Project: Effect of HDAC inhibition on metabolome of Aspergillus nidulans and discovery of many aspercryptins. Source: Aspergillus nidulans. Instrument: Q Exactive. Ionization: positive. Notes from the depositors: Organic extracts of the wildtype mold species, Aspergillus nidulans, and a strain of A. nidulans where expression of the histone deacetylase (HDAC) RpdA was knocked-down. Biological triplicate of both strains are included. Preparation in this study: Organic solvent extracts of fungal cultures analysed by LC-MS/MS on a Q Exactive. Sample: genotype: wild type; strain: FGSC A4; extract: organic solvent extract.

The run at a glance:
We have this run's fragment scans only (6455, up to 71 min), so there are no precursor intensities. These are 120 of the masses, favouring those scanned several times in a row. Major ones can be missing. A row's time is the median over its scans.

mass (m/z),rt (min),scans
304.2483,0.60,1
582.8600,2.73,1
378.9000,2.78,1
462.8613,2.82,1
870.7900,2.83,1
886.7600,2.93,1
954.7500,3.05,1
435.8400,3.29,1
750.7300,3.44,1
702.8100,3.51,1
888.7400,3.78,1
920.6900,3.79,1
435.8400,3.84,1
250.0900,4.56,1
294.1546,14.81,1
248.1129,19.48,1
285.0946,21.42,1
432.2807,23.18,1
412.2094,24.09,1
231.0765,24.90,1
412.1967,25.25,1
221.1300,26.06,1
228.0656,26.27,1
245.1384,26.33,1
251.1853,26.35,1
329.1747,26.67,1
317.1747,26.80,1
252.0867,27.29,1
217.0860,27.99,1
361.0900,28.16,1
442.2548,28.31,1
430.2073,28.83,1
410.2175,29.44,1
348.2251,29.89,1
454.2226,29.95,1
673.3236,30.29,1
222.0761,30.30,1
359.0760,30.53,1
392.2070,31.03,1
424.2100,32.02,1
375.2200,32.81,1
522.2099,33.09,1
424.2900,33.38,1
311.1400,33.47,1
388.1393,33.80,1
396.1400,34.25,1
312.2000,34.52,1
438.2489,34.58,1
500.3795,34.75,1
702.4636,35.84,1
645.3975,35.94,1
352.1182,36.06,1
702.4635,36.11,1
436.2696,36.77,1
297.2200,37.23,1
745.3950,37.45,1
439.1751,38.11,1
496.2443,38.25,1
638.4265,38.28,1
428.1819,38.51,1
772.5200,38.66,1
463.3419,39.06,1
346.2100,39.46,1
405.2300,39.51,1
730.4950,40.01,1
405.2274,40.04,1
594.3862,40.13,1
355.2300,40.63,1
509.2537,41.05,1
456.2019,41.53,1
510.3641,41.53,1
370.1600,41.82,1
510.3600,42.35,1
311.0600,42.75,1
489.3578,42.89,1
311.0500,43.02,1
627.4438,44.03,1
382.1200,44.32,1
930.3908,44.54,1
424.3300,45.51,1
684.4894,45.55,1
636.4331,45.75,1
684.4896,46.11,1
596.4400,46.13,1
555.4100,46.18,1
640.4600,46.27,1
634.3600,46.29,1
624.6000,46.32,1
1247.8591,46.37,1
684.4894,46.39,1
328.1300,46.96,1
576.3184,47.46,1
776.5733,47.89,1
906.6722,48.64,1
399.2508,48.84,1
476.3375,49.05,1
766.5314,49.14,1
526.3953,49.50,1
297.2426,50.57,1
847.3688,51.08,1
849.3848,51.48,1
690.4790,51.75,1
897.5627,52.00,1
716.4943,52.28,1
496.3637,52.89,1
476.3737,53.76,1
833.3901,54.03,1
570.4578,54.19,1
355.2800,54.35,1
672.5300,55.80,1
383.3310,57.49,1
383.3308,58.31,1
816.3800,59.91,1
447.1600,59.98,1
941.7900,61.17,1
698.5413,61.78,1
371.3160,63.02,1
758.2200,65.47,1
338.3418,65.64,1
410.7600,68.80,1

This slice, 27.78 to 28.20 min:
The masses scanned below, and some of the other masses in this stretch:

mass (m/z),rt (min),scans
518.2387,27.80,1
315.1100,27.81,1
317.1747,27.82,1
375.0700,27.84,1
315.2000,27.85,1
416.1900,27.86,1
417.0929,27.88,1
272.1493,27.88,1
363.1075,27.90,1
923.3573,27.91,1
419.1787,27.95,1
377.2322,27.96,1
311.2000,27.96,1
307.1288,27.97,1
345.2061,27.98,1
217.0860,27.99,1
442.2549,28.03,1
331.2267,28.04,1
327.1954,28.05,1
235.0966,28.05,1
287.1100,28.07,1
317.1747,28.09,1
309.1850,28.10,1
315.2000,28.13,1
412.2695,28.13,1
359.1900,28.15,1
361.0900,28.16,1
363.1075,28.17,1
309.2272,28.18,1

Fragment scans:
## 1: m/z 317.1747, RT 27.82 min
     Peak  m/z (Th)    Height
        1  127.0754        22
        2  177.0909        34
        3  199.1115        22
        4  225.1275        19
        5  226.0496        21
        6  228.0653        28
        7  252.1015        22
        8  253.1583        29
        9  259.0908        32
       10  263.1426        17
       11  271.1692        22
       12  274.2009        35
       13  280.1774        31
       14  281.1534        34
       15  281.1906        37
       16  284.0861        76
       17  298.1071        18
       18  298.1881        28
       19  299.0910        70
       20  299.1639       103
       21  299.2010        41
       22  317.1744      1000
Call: Ion C19H25O4+, likely [M+H]+ of C19H24O4; structure open.

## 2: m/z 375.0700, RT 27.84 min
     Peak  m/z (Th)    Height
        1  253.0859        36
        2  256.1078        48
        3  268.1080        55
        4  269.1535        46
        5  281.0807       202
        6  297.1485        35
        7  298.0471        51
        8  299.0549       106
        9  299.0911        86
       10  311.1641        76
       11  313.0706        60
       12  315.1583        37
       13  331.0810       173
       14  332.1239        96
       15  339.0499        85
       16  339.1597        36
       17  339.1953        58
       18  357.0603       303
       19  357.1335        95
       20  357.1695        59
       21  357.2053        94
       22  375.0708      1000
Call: Losses from the precursor: H2O to 357.0603, 2 H2O to 339.0499, CO2 to 331.0810. Ranked ion formulas (unconfirmed): C18H15O9+ 0.90. If right, neutral C18H14O9, [M+H]+. Assuming C18H15O9+: fragments: 357.0603 C18H13O8+, 339.0499 C18H11O7+, 331.0810 C17H15O7+, 313.0706 C17H13O6+, 299.0549 C16H11O6+, 253.0859 C16H13O3+.

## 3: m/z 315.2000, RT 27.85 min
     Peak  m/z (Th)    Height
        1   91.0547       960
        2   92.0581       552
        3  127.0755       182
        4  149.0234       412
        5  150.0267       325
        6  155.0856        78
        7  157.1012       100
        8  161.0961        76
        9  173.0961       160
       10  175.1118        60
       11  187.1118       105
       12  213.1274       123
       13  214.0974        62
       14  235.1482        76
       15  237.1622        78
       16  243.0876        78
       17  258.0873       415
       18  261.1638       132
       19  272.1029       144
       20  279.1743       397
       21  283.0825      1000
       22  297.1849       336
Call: Small ions: 91.0547 C7H7+. Often a marker: 91.0547 (benzyl or tropylium); isomers are possible.

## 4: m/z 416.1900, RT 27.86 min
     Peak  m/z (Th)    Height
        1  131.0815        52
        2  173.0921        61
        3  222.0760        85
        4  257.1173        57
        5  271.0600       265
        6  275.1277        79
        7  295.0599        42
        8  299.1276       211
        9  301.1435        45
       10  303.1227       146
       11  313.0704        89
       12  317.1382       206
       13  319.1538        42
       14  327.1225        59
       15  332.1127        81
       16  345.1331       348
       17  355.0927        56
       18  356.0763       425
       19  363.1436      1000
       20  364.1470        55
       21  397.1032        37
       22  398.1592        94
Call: Small ions: 173.0921 C7H13N2O3+, 131.0815 C5H11N2O2+.

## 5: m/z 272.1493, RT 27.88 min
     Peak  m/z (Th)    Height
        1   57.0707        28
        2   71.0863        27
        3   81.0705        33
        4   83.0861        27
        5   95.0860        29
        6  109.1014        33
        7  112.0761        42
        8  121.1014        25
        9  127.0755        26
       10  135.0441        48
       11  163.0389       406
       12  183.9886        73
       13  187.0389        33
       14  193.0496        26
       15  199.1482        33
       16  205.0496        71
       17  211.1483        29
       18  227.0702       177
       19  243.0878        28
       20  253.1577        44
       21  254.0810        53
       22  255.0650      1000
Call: Best ion formula, uncertain: C13H22NO5+. Much of the strong signal is not assigned to this ion.

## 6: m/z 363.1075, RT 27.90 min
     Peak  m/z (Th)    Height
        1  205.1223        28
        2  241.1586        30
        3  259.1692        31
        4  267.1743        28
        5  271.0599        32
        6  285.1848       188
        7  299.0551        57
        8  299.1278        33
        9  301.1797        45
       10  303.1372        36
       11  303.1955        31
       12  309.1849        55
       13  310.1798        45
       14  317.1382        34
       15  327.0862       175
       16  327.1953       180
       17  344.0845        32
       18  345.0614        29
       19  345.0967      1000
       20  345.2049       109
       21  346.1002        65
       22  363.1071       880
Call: Ion C18H19O8+, likely [M+H]+ of C18H18O8; structure open. (p = 0.93).
Peak assignments: 363.1071 precursor; 345.0967 C18H17O7+; 327.0862 C18H15O6+; 299.0551 C16H11O6+

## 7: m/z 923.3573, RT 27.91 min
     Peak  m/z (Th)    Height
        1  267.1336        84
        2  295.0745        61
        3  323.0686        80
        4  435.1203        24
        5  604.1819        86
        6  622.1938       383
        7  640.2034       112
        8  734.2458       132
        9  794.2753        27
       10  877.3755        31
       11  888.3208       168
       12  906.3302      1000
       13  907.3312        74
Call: Losses from the precursor: NH3 to 906.3302, H2O + NH3 to 888.3208.

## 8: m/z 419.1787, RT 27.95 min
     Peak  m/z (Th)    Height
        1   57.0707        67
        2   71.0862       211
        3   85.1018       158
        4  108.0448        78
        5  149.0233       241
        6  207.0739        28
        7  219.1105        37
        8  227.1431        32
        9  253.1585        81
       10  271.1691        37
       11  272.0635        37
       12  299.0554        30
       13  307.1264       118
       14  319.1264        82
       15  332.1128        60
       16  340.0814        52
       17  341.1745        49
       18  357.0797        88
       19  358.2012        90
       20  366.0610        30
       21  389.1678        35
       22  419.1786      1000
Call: Losses from the precursor: CH2O to 389.1678. Small ions: 108.0448 C6H6NO+, 85.1018 C6H13+, 71.0862 C5H11+, 57.0707 C4H9+. Ranked ion formulas (unconfirmed): C19H28N2NaO7+ 0.12.

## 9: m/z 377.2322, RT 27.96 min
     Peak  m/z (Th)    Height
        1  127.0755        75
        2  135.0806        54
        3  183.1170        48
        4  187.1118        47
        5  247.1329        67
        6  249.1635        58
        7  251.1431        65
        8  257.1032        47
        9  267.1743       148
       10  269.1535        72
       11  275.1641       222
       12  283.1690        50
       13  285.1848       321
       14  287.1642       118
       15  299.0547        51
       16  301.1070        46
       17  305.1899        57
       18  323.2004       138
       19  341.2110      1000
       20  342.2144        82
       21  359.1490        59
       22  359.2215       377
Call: Composition C22H33O5+; not identified further. (p = 1.00).
Peak assignments: 359.2215 C22H31O4+; 341.2110 C22H29O3+; 323.2004 C22H27O2+; 305.1899 C22H25O+; 287.1642 C18H23O3+; 285.1848 C19H25O2+; 283.1690 C19H23O2+; 275.1641 C17H23O3+; 267.1743 C19H23O+; 249.1635 C19H21+; 247.1329 C15H19O3+; 187.1118 C13H15O+; 183.1170 C14H15+; 135.0806 C9H11O+; 127.0755 C7H11O2+

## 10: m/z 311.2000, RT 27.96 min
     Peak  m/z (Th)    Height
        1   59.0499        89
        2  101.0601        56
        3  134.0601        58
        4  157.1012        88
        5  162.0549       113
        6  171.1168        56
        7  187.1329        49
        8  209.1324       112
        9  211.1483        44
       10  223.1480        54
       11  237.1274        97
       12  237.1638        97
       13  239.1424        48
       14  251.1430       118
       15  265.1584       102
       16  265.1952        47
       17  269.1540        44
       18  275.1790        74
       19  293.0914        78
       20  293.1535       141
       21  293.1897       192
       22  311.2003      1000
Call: Composition C21H27O2+; not identified further. (p = 0.99).
Peak assignments: 311.2003 precursor; 293.1897 C21H25O+; 275.1790 C21H23+; 269.1540 C18H21O2+; 265.1952 C20H25+; 265.1584 C19H21O+; 251.1430 C18H19O+; 237.1638 C18H21+; 237.1274 C17H17O+; 223.1480 C17H19+; 211.1483 C16H19+; 209.1324 C16H17+; 171.1168 C13H15+; 157.1012 C12H13+; 101.0601 C5H9O2+; 59.0499 C3H7O+

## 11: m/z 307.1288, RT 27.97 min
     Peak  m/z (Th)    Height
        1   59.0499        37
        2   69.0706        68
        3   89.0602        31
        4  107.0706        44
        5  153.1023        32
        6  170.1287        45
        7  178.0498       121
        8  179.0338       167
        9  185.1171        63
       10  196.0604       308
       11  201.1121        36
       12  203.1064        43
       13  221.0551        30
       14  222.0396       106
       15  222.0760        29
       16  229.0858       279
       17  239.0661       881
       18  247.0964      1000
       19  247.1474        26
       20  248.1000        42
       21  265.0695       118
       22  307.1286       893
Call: Losses from the precursor: C5H8 to 239.0661. Ranked ion formulas (unconfirmed): C15H19N2O5+ 0.62. If right, neutral C15H18N2O5, [M+H]+. Assuming C15H19N2O5+: peaks explained: 247.0964 C14H15O4+, 239.0661 C10H11N2O5+, 229.0858 C14H13O3+, 222.0396 C10H8NO5+, 203.1064 C13H15O2+, 196.0604 C9H10NO4+, 179.0338 C9H7O4+, 178.0498 C9H8NO3+, 107.0706 C4H11O3+, 69.0706 C5H9+.

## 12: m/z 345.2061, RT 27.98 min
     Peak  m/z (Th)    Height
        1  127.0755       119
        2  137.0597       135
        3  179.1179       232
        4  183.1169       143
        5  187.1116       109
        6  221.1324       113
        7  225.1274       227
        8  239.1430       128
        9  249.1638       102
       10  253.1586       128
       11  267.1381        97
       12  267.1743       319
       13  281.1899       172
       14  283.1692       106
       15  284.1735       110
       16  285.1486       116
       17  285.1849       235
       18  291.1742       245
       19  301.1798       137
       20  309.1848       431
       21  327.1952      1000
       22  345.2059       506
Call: Composition C21H29O4+; not identified further. (p = 1.00). Class: Steroids and steroid derivatives.
Peak assignments: 345.2059 precursor; 327.1952 C21H27O3+; 309.1848 C21H25O2+; 301.1798 C19H25O3+; 291.1742 C21H23O+; 285.1849 C19H25O2+; 285.1486 C18H21O3+; 283.1692 C19H23O2+; 281.1899 C20H25O+; 267.1743 C19H23O+; 267.1381 C18H19O2+; 253.1586 C18H21O+; 249.1638 C19H21+; 239.1430 C17H19O+; 225.1274 C16H17O+; 187.1116 C13H15O+; 183.1169 C14H15+; 137.0597 C8H9O2+; 127.0755 C7H11O2+

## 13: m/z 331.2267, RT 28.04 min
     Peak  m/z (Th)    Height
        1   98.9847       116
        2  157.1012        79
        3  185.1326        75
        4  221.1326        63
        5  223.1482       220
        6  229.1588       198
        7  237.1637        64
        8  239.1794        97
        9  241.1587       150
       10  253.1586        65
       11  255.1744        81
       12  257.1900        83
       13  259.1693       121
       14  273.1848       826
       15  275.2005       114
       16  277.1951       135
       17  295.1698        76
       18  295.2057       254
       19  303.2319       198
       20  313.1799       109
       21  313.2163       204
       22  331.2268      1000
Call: Composition C21H31O3+; not identified further. (p = 1.00).
Peak assignments: 331.2268 precursor; 313.2163 C21H29O2+; 303.2319 C20H31O2+; 295.2057 C21H27O+; 277.1951 C21H25+; 275.2005 C18H27O2+; 273.1848 C18H25O2+; 259.1693 C17H23O2+; 257.1900 C18H25O+; 255.1744 C18H23O+; 253.1586 C18H21O+; 241.1587 C17H21O+; 239.1794 C18H23+; 237.1637 C18H21+; 229.1588 C16H21O+; 185.1326 C14H17+; 157.1012 C12H13+

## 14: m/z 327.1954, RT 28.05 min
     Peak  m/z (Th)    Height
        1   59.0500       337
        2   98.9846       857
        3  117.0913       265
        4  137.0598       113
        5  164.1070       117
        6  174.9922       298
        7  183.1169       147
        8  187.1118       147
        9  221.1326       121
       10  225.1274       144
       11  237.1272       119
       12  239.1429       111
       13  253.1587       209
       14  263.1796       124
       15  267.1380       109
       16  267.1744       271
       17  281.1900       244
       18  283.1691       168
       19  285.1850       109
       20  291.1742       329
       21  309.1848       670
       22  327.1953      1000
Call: Best ion formula, uncertain: C21H27O3+. (p = 0.84).
Peak assignments: 327.1953 precursor; 309.1848 C21H25O2+; 291.1742 C21H23O+; 285.1850 C19H25O2+; 283.1691 C19H23O2+; 281.1900 C20H25O+; 267.1744 C19H23O+; 267.1380 C18H19O2+; 263.1796 C20H23+; 253.1587 C18H21O+; 239.1429 C17H19O+; 237.1272 C17H17O+; 225.1274 C16H17O+; 221.1326 C17H17+; 187.1118 C13H15O+; 183.1169 C14H15+; 137.0598 C8H9O2+; 117.0913 C6H13O2+; 59.0500 C3H7O+

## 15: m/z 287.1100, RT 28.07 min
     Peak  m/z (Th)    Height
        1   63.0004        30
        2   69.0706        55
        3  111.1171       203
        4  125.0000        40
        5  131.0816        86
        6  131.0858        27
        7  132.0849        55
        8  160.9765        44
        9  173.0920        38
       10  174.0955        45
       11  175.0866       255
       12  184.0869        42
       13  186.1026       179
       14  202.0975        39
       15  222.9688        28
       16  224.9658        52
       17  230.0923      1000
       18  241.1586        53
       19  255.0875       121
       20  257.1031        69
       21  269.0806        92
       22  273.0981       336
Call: Small ions: 131.0816 C5H11N2O2+, 69.0706 C5H9+.

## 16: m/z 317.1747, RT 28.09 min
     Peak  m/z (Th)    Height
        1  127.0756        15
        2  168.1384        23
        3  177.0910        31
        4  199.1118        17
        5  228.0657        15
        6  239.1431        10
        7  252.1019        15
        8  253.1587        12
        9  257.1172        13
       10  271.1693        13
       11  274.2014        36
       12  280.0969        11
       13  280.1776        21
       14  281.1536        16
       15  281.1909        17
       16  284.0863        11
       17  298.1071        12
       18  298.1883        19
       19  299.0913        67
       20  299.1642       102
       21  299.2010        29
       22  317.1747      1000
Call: Composition C19H25O4+; not identified further.

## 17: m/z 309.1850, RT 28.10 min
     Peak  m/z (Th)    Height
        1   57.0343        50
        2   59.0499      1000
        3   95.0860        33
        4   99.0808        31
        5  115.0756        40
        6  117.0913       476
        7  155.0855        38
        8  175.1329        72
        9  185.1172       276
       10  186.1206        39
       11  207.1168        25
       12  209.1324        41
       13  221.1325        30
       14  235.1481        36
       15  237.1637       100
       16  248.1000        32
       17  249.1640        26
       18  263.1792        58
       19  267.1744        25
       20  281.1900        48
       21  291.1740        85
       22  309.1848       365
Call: Best ion formula, uncertain: C21H25O2+. (p = 0.77).
Peak assignments: 309.1848 precursor; 291.1740 C21H23O+; 281.1900 C20H25O+; 263.1792 C20H23+; 237.1637 C18H21+; 209.1324 C16H17+; 117.0913 C6H13O2+; 115.0756 C6H11O2+; 59.0499 C3H7O+; 57.0343 C3H5O+

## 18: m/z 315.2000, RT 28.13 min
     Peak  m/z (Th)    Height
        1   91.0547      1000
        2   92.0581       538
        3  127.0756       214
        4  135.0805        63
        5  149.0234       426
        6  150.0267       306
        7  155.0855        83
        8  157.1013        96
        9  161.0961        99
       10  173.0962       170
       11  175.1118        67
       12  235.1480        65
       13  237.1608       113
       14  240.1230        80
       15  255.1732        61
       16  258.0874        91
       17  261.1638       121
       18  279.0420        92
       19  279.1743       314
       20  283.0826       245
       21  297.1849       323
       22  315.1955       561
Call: Small ions: 91.0547 C7H7+. Often a marker: 91.0547 (benzyl or tropylium); isomers are possible.

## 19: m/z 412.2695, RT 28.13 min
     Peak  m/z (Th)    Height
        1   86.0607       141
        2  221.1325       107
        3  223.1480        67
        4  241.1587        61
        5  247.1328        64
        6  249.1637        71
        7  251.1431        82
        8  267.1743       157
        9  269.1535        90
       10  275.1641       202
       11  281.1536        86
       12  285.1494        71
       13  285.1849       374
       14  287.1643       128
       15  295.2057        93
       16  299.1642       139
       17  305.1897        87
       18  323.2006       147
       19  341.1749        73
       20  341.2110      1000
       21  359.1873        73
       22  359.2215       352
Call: Ion C22H38NO6+, likely [M+NH4]+ of C22H34O6; structure open. (p = 0.75).
Peak assignments: 359.2215 C22H31O4+; 341.2110 C22H29O3+; 323.2006 C22H27O2+; 299.1642 C19H23O3+; 295.2057 C21H27O+; 285.1849 C19H25O2+; 281.1536 C19H21O2+; 267.1743 C19H23O+; 249.1637 C19H21+; 223.1480 C17H19+; 221.1325 C17H17+

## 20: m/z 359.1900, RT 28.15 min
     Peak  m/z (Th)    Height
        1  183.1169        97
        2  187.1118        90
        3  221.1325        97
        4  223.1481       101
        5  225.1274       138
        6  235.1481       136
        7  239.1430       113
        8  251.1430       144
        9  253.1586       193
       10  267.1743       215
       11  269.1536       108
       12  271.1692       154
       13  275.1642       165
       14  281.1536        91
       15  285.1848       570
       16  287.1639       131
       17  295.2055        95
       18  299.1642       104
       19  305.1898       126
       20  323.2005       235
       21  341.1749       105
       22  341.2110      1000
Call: No annotation.

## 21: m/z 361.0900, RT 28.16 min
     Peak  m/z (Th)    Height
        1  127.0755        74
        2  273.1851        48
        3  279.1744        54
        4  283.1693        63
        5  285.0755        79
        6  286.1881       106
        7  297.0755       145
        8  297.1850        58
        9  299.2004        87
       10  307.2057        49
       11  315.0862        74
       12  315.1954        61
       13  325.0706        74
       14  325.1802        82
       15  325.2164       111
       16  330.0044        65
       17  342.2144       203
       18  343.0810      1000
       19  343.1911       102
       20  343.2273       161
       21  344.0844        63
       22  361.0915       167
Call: Ion C18H17O8+, likely [M+H]+ of C18H16O8; structure open. (p = 0.93).
Peak assignments: 361.0915 precursor; 343.0810 C18H15O7+; 325.0706 C18H13O6+; 315.0862 C17H15O6+; 297.0755 C17H13O5+; 285.0755 C16H13O5+; 127.0755 C7H11O2+
Chance of each structure for C18H16O8 [M+H]+: versiconol, O=C1c2cc(O)cc(O)c2C(=O)c2c1cc(O)c(C(CO)CCO)c2O, p=0.13; Cc1cc(O)c(C=O)c2c1COc1c(CO)c(O)c3c(c1O2)C(O)OC3, p=0.08; not listed, p=0.79

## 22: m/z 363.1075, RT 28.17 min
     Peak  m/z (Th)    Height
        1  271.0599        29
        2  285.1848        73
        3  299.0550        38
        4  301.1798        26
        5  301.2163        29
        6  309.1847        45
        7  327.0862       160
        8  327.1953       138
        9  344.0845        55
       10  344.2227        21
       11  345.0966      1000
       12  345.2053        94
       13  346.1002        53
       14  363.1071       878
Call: Ion C18H19O8+, likely [M+H]+ of C18H18O8; structure open. (p = 0.91).
Peak assignments: 363.1071 precursor; 345.0966 C18H17O7+; 327.0862 C18H15O6+

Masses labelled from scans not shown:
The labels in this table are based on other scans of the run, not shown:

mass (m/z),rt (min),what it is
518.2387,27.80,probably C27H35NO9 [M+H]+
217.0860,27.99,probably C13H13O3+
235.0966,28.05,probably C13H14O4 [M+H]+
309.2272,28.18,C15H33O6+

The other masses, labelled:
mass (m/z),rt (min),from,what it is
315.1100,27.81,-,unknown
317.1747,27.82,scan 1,probably C19H24O4 [M+H]+
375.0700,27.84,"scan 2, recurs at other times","unknown (perhaps background, or a peak's tail)"
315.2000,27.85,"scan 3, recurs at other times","unknown (perhaps background, or a peak's tail)"
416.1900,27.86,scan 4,unknown
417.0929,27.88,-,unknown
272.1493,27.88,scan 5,tentatively C13H22NO5+ (the spectrum may be mixed)
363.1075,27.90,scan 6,probably C18H18O8 [M+H]+
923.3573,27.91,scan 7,unknown
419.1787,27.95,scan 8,unknown
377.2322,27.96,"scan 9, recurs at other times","C22H33O5+ (perhaps background, or a peak's tail)"
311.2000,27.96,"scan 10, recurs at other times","C21H27O2+ (perhaps background, or a peak's tail)"
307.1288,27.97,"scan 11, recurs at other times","unknown (perhaps background, or a peak's tail)"
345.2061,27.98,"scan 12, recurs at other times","C21H29O4+ (perhaps background, or a peak's tail)"
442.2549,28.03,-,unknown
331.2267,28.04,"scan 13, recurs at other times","C21H31O3+ (perhaps background, or a peak's tail)"
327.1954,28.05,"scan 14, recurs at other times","tentatively C21H27O3+ (perhaps background, or a peak's tail)"
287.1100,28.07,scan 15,unknown
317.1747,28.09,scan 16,probably C19H25O4+
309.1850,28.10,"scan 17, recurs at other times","tentatively C21H25O2+ (perhaps background, or a peak's tail)"
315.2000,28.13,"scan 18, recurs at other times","unknown (perhaps background, or a peak's tail)"
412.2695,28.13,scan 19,probably C22H34O6 [M+NH4]+
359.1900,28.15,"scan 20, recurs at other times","unknown (perhaps background, or a peak's tail)"
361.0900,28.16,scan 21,probably C18H16O8 [M+H]+
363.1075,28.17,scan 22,probably C18H18O8 [M+H]+